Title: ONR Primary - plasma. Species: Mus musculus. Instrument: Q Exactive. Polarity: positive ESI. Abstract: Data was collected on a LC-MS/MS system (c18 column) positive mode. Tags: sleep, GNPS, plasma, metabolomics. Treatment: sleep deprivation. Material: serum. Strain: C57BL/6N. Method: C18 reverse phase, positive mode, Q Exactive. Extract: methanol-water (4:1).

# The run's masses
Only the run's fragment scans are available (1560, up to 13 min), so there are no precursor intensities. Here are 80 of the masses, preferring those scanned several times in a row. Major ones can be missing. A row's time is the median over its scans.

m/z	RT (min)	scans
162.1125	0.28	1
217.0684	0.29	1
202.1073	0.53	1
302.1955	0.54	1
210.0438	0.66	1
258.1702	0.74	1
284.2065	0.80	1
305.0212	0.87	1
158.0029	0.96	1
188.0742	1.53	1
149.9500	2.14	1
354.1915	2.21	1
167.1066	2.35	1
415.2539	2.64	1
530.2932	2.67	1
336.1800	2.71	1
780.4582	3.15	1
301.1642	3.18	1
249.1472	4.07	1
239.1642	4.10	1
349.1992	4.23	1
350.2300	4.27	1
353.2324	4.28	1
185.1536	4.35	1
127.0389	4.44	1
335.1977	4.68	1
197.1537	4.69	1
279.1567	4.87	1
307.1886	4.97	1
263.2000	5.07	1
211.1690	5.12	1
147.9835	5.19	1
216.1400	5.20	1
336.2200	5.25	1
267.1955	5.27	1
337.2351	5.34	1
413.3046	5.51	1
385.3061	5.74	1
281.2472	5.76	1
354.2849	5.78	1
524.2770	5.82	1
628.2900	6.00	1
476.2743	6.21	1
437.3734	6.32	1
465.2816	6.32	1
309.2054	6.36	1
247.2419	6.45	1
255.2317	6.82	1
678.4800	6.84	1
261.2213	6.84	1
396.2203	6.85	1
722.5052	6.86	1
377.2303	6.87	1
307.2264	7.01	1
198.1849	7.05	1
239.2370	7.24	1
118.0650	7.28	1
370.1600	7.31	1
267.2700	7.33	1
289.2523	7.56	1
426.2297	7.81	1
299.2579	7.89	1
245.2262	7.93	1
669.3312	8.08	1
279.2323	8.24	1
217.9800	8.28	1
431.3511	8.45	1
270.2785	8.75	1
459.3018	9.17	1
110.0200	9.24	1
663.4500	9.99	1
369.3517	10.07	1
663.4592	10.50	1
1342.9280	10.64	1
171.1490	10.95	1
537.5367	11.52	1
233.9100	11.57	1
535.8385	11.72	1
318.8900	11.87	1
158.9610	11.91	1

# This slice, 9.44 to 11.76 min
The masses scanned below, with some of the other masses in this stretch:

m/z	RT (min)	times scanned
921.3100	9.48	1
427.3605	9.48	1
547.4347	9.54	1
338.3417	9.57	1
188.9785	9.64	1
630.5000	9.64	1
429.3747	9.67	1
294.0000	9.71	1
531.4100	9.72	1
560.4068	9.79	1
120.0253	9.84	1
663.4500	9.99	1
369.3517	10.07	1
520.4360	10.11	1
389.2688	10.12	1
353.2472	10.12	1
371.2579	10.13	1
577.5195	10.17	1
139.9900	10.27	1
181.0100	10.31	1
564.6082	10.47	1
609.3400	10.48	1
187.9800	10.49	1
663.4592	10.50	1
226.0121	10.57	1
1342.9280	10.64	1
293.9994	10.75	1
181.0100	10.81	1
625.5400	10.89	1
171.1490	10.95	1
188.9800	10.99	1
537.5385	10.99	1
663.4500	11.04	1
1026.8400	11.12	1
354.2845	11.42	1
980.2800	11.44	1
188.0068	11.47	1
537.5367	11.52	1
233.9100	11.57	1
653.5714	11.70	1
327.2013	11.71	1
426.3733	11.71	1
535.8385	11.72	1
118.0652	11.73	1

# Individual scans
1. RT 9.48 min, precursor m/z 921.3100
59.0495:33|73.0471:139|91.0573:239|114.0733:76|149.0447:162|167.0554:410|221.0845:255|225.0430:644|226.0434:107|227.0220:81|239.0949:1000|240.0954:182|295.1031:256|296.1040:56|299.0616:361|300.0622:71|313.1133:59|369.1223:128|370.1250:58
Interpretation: Reads as siloxane background ion.

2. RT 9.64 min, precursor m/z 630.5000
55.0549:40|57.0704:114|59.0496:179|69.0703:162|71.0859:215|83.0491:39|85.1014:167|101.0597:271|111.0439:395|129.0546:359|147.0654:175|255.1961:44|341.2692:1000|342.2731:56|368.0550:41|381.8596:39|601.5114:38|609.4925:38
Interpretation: Low-mass fragments fit 147.0654 C6H11O4+, 129.0546 C6H9O3+, 111.0439 C6H7O2+, 101.0597 C5H9O2+, 85.1014 C6H13+, 71.0859 C5H11+, 69.0703 C5H9+, 59.0496 C3H7O+, 57.0704 C4H9+.

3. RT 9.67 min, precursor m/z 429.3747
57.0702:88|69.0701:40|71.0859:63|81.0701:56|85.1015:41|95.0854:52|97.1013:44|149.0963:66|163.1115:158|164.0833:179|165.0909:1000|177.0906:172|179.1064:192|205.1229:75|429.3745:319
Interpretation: Ion formula probably C29H49O2+. A better scan would help confirm this.
Fragment ions: 57.0702 C4H9+ | 69.0701 C5H9+ | 71.0859 C5H11+ | 81.0701 C6H9+ | 85.1015 C6H13+ | 95.0854 C7H11+ | 97.1013 C7H13+ | 149.0963 C10H13O+ | 163.1115 C11H15O+ | 164.0833 C10H12O2+• | 165.0909 C10H13O2+ | 177.0906 C11H13O2+ | 179.1064 C11H15O2+ | 205.1229 C13H17O2+ | 429.3745 precursor

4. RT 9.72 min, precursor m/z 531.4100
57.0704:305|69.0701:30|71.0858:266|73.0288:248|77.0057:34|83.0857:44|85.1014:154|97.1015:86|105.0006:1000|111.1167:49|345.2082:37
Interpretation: Likely CCCCCCCCCCCCOC(=O)CCSCCC(=O)OCCCCCCC(O)CCCCC or a close isomer (C30H58O5S, [M+H]+). Class: Carboxylic acids and derivatives.
Fragment ions: 57.0704 C4H9+ | 71.0858 C5H11+ | 73.0288 C3H5O2+ | 83.0857 C6H11+ | 85.1014 C6H13+ | 97.1015 C7H13+ | 105.0006 C3H5O2S+ | 111.1167 C8H15+

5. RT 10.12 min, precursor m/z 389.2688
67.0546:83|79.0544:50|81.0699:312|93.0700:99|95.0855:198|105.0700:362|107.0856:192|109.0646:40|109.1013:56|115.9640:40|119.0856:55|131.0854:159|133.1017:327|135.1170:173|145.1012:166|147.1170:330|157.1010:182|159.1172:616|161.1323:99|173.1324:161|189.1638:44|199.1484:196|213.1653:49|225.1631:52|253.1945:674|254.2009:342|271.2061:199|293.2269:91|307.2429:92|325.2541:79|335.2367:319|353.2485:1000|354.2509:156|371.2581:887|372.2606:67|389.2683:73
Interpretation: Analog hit: cholic acid | CC(CCC(=O)O)C1CCC2C3C(O)CC4CC(O)CCC4(C)C3CC(O)C12C | [M+H-H2O]+ | delta -2.0157 | -H2. That gives C24H37O4+. The formula is firmer than the structure.
Fragment ions: 67.0546 C5H7+ | 79.0544 C6H7+ | 81.0699 C6H9+ | 93.0700 C7H9+ | 95.0855 C7H11+ | 105.0700 C8H9+ | 107.0856 C8H11+ | 109.1013 C8H13+ | 119.0856 C9H11+ | 131.0854 C10H11+ | 133.1017 C10H13+ | 135.1170 C10H15+ | 145.1012 C11H13+ | 147.1170 C11H15+ | 157.1010 C12H13+ | 159.1172 C12H15+ | 161.1323 C12H17+ | 173.1324 C13H17+ | 199.1484 C15H19+ | 225.1631 C17H21+ | 307.2429 C23H31+ | 335.2367 C24H31O+ loss of 3 H2O | 353.2485 C24H33O2+ loss of 2 H2O | 371.2581 C24H35O3+ loss of H2O | 389.2683 precursor

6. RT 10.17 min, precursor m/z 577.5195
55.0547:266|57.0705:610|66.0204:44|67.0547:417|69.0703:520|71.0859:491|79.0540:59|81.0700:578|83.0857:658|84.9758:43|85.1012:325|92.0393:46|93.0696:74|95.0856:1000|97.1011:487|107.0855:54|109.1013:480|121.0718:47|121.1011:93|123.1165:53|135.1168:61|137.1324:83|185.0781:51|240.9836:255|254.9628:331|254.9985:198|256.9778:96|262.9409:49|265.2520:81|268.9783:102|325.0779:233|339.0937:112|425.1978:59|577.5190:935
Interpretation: Composition C37H69O4+; not identified further. Class: Glycerolipids.
Fragment ions: 55.0547 C4H7+ | 57.0705 C4H9+ | 67.0547 C5H7+ | 69.0703 C5H9+ | 71.0859 C5H11+ | 79.0540 C6H7+ | 81.0700 C6H9+ | 83.0857 C6H11+ | 85.1012 C6H13+ | 93.0696 C7H9+ | 95.0856 C7H11+ | 97.1011 C7H13+ | 107.0855 C8H11+ | 109.1013 C8H13+ | 121.1011 C9H13+ | 123.1165 C9H15+ | 135.1168 C10H15+ | 137.1324 C10H17+ | 265.2520 C18H33O+ | 577.5190 precursor

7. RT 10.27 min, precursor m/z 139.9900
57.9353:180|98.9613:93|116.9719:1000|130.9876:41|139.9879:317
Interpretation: Reads as inorganic or metal-containing ion.

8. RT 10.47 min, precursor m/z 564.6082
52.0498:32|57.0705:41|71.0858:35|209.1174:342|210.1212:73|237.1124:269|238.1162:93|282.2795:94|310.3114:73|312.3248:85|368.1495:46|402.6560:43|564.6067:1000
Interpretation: Low-mass fragments fit 71.0858 C5H11+, 57.0705 C4H9+.

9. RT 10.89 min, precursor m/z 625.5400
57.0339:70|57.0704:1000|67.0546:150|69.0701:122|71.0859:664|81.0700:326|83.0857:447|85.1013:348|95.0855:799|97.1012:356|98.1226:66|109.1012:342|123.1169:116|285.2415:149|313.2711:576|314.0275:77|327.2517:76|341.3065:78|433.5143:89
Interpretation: Composition C38H73O6+; not identified further.
Fragment ions: 57.0339 C3H5O+ | 57.0704 C4H9+ | 67.0546 C5H7+ | 69.0701 C5H9+ | 71.0859 C5H11+ | 81.0700 C6H9+ | 83.0857 C6H11+ | 85.1013 C6H13+ | 95.0855 C7H11+ | 97.1012 C7H13+ | 109.1012 C8H13+ | 123.1169 C9H15+ | 285.2415 C17H33O3+ | 327.2517 C19H35O4+ | 341.3065 C21H41O3+

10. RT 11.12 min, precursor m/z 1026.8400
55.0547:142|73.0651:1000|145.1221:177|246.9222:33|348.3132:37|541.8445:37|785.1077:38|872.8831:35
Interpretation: Low-mass fragments fit 145.1221 C8H17O2+, 73.0651 C4H9O+, 55.0547 C4H7+.

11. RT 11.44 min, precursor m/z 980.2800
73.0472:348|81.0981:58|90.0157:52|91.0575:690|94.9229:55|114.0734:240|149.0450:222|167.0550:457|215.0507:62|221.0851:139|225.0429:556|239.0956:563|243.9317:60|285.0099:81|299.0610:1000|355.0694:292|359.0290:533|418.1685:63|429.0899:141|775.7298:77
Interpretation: Reads as siloxane background ion.

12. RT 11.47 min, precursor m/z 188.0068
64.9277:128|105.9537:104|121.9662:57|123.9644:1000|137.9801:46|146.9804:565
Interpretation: Reads as inorganic or metal-containing ion.

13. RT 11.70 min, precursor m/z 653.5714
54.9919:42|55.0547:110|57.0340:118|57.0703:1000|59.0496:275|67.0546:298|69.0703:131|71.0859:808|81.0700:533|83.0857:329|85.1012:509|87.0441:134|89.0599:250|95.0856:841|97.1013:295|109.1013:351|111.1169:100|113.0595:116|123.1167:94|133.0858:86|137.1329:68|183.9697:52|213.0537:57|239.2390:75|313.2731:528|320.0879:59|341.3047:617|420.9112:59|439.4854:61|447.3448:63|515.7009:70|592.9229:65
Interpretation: Likely formula C40H76O6 ([M+H]+, ion C40H77O6+). Class: Glycerolipids.
Fragment ions: 55.0547 C4H7+ | 57.0340 C3H5O+ | 57.0703 C4H9+ | 59.0496 C3H7O+ | 67.0546 C5H7+ | 69.0703 C5H9+ | 71.0859 C5H11+ | 81.0700 C6H9+ | 83.0857 C6H11+ | 85.1012 C6H13+ | 87.0441 C4H7O2+ | 95.0856 C7H11+ | 97.1013 C7H13+ | 109.1013 C8H13+ | 111.1169 C8H15+ | 113.0595 C6H9O2+ | 123.1167 C9H15+ | 137.1329 C10H17+ | 313.2731 C19H37O3+ | 341.3047 C21H41O3+

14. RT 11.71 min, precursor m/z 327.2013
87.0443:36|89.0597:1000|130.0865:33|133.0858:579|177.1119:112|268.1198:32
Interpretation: [M+H]+ of C14H30O8: heptaethylene glycol, OCCOCCOCCOCCOCCOCCOCCO, or an isomer much like it. Class: Organooxygen compounds.
Structure candidates for C14H30O8 [M+H]+, most likely first: heptaethylene glycol, OCCOCCOCCOCCOCCOCCOCCO: 0.49 | other: 0.51
Fragment ions: 89.0597 C4H9O2+ | 133.0858 C6H13O3+ | 177.1119 C8H17O4+

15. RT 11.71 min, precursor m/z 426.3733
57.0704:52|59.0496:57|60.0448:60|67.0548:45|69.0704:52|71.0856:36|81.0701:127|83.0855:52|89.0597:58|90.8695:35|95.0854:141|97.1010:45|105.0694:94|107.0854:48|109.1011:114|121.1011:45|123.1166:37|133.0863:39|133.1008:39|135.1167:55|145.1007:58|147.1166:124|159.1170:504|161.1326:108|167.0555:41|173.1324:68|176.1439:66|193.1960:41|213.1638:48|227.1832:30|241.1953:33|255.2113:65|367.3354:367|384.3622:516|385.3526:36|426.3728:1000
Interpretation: Ion formula probably C29H48NO+. Class: Steroids and steroid derivatives.
Structure candidates, most likely first: CC(=O)NC1CCC2(C)C(=CC=C3C2CCC2(C)C3CCC2C(C)CCCC(C)C)C1 as [M+H]+: 0.07 | CC(=O)NC1CC2C3CCC(C(C)CCCC(C)C)C3(C)CCC2C2(C)CCC(O)CC12O as [M+H-2H2O]+: 0.04 | other: 0.89
Fragment ions: 57.0704 C4H9+ | 59.0496 C3H7O+ | 60.0448 C2H6NO+ | 67.0548 C5H7+ | 69.0704 C5H9+ | 71.0856 C5H11+ | 81.0701 C6H9+ | 83.0855 C6H11+ | 95.0854 C7H11+ | 97.1010 C7H13+ | 105.0694 C8H9+ | 107.0854 C8H11+ | 109.1011 C8H13+ | 121.1011 C9H13+ | 123.1166 C9H15+ | 133.1008 C10H13+ | 135.1167 C10H15+ | 145.1007 C11H13+ | 147.1166 C11H15+ | 159.1170 C12H15+ | 161.1326 C12H17+ | 173.1324 C13H17+ | 176.1439 C12H18N+ | 193.1960 C14H25+ | 213.1638 C16H21+ | 241.1953 C18H25+ | 255.2113 C19H27+ | 367.3354 C27H43+ loss of C2H5NO | 384.3622 C27H46N+ loss of C2H2O | 426.3728 precursor

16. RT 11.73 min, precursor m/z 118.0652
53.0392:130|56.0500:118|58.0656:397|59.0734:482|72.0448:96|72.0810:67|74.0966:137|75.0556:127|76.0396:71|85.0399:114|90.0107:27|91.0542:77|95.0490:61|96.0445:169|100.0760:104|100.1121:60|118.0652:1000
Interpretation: Composition C8H8N+; not identified further.

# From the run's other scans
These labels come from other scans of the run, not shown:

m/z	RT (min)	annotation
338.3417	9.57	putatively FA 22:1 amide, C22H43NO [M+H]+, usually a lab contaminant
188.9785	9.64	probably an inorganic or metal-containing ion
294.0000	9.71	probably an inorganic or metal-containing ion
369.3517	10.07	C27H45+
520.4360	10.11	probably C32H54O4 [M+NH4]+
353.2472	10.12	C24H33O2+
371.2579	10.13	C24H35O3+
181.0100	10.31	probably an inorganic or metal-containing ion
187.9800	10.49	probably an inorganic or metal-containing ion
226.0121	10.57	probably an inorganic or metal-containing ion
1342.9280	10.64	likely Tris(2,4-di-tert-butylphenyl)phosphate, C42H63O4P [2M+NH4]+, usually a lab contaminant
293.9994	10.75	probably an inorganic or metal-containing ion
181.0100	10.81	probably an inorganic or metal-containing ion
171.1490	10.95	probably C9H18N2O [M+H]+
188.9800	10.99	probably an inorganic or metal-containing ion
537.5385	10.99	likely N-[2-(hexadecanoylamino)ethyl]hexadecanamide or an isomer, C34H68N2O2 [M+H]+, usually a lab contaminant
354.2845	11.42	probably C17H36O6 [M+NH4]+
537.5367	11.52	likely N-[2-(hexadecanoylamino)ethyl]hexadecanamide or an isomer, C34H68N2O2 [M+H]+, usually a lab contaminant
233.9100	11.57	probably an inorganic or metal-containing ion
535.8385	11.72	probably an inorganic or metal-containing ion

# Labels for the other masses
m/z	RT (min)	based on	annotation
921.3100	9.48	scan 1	probably a siloxane background ion
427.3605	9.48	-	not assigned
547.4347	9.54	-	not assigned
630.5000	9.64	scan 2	not assigned
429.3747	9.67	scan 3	tentatively C29H49O2+
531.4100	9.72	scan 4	likely CCCCCCCCCCCCOC(=O)CCSCCC(=O)OCCCCCCC(O)CCCCC or an isomer, C30H58O5S [M+H]+, usually a lab contaminant
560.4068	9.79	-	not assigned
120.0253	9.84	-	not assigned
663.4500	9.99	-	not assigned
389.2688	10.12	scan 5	C24H37O4+
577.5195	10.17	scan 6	C37H69O4+
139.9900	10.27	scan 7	probably an inorganic or metal-containing ion
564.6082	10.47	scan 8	not assigned
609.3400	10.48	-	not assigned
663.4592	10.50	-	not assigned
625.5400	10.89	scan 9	C38H73O6+
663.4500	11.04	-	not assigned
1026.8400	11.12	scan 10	not assigned
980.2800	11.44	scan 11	probably a siloxane background ion
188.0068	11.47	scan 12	probably an inorganic or metal-containing ion
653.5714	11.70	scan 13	probably C40H76O6 [M+H]+
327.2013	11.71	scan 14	heptaethylene glycol or an isomer, C14H30O8 [M+H]+, usually a lab contaminant
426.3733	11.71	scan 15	tentatively C29H48NO+
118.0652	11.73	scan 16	probably C8H8N+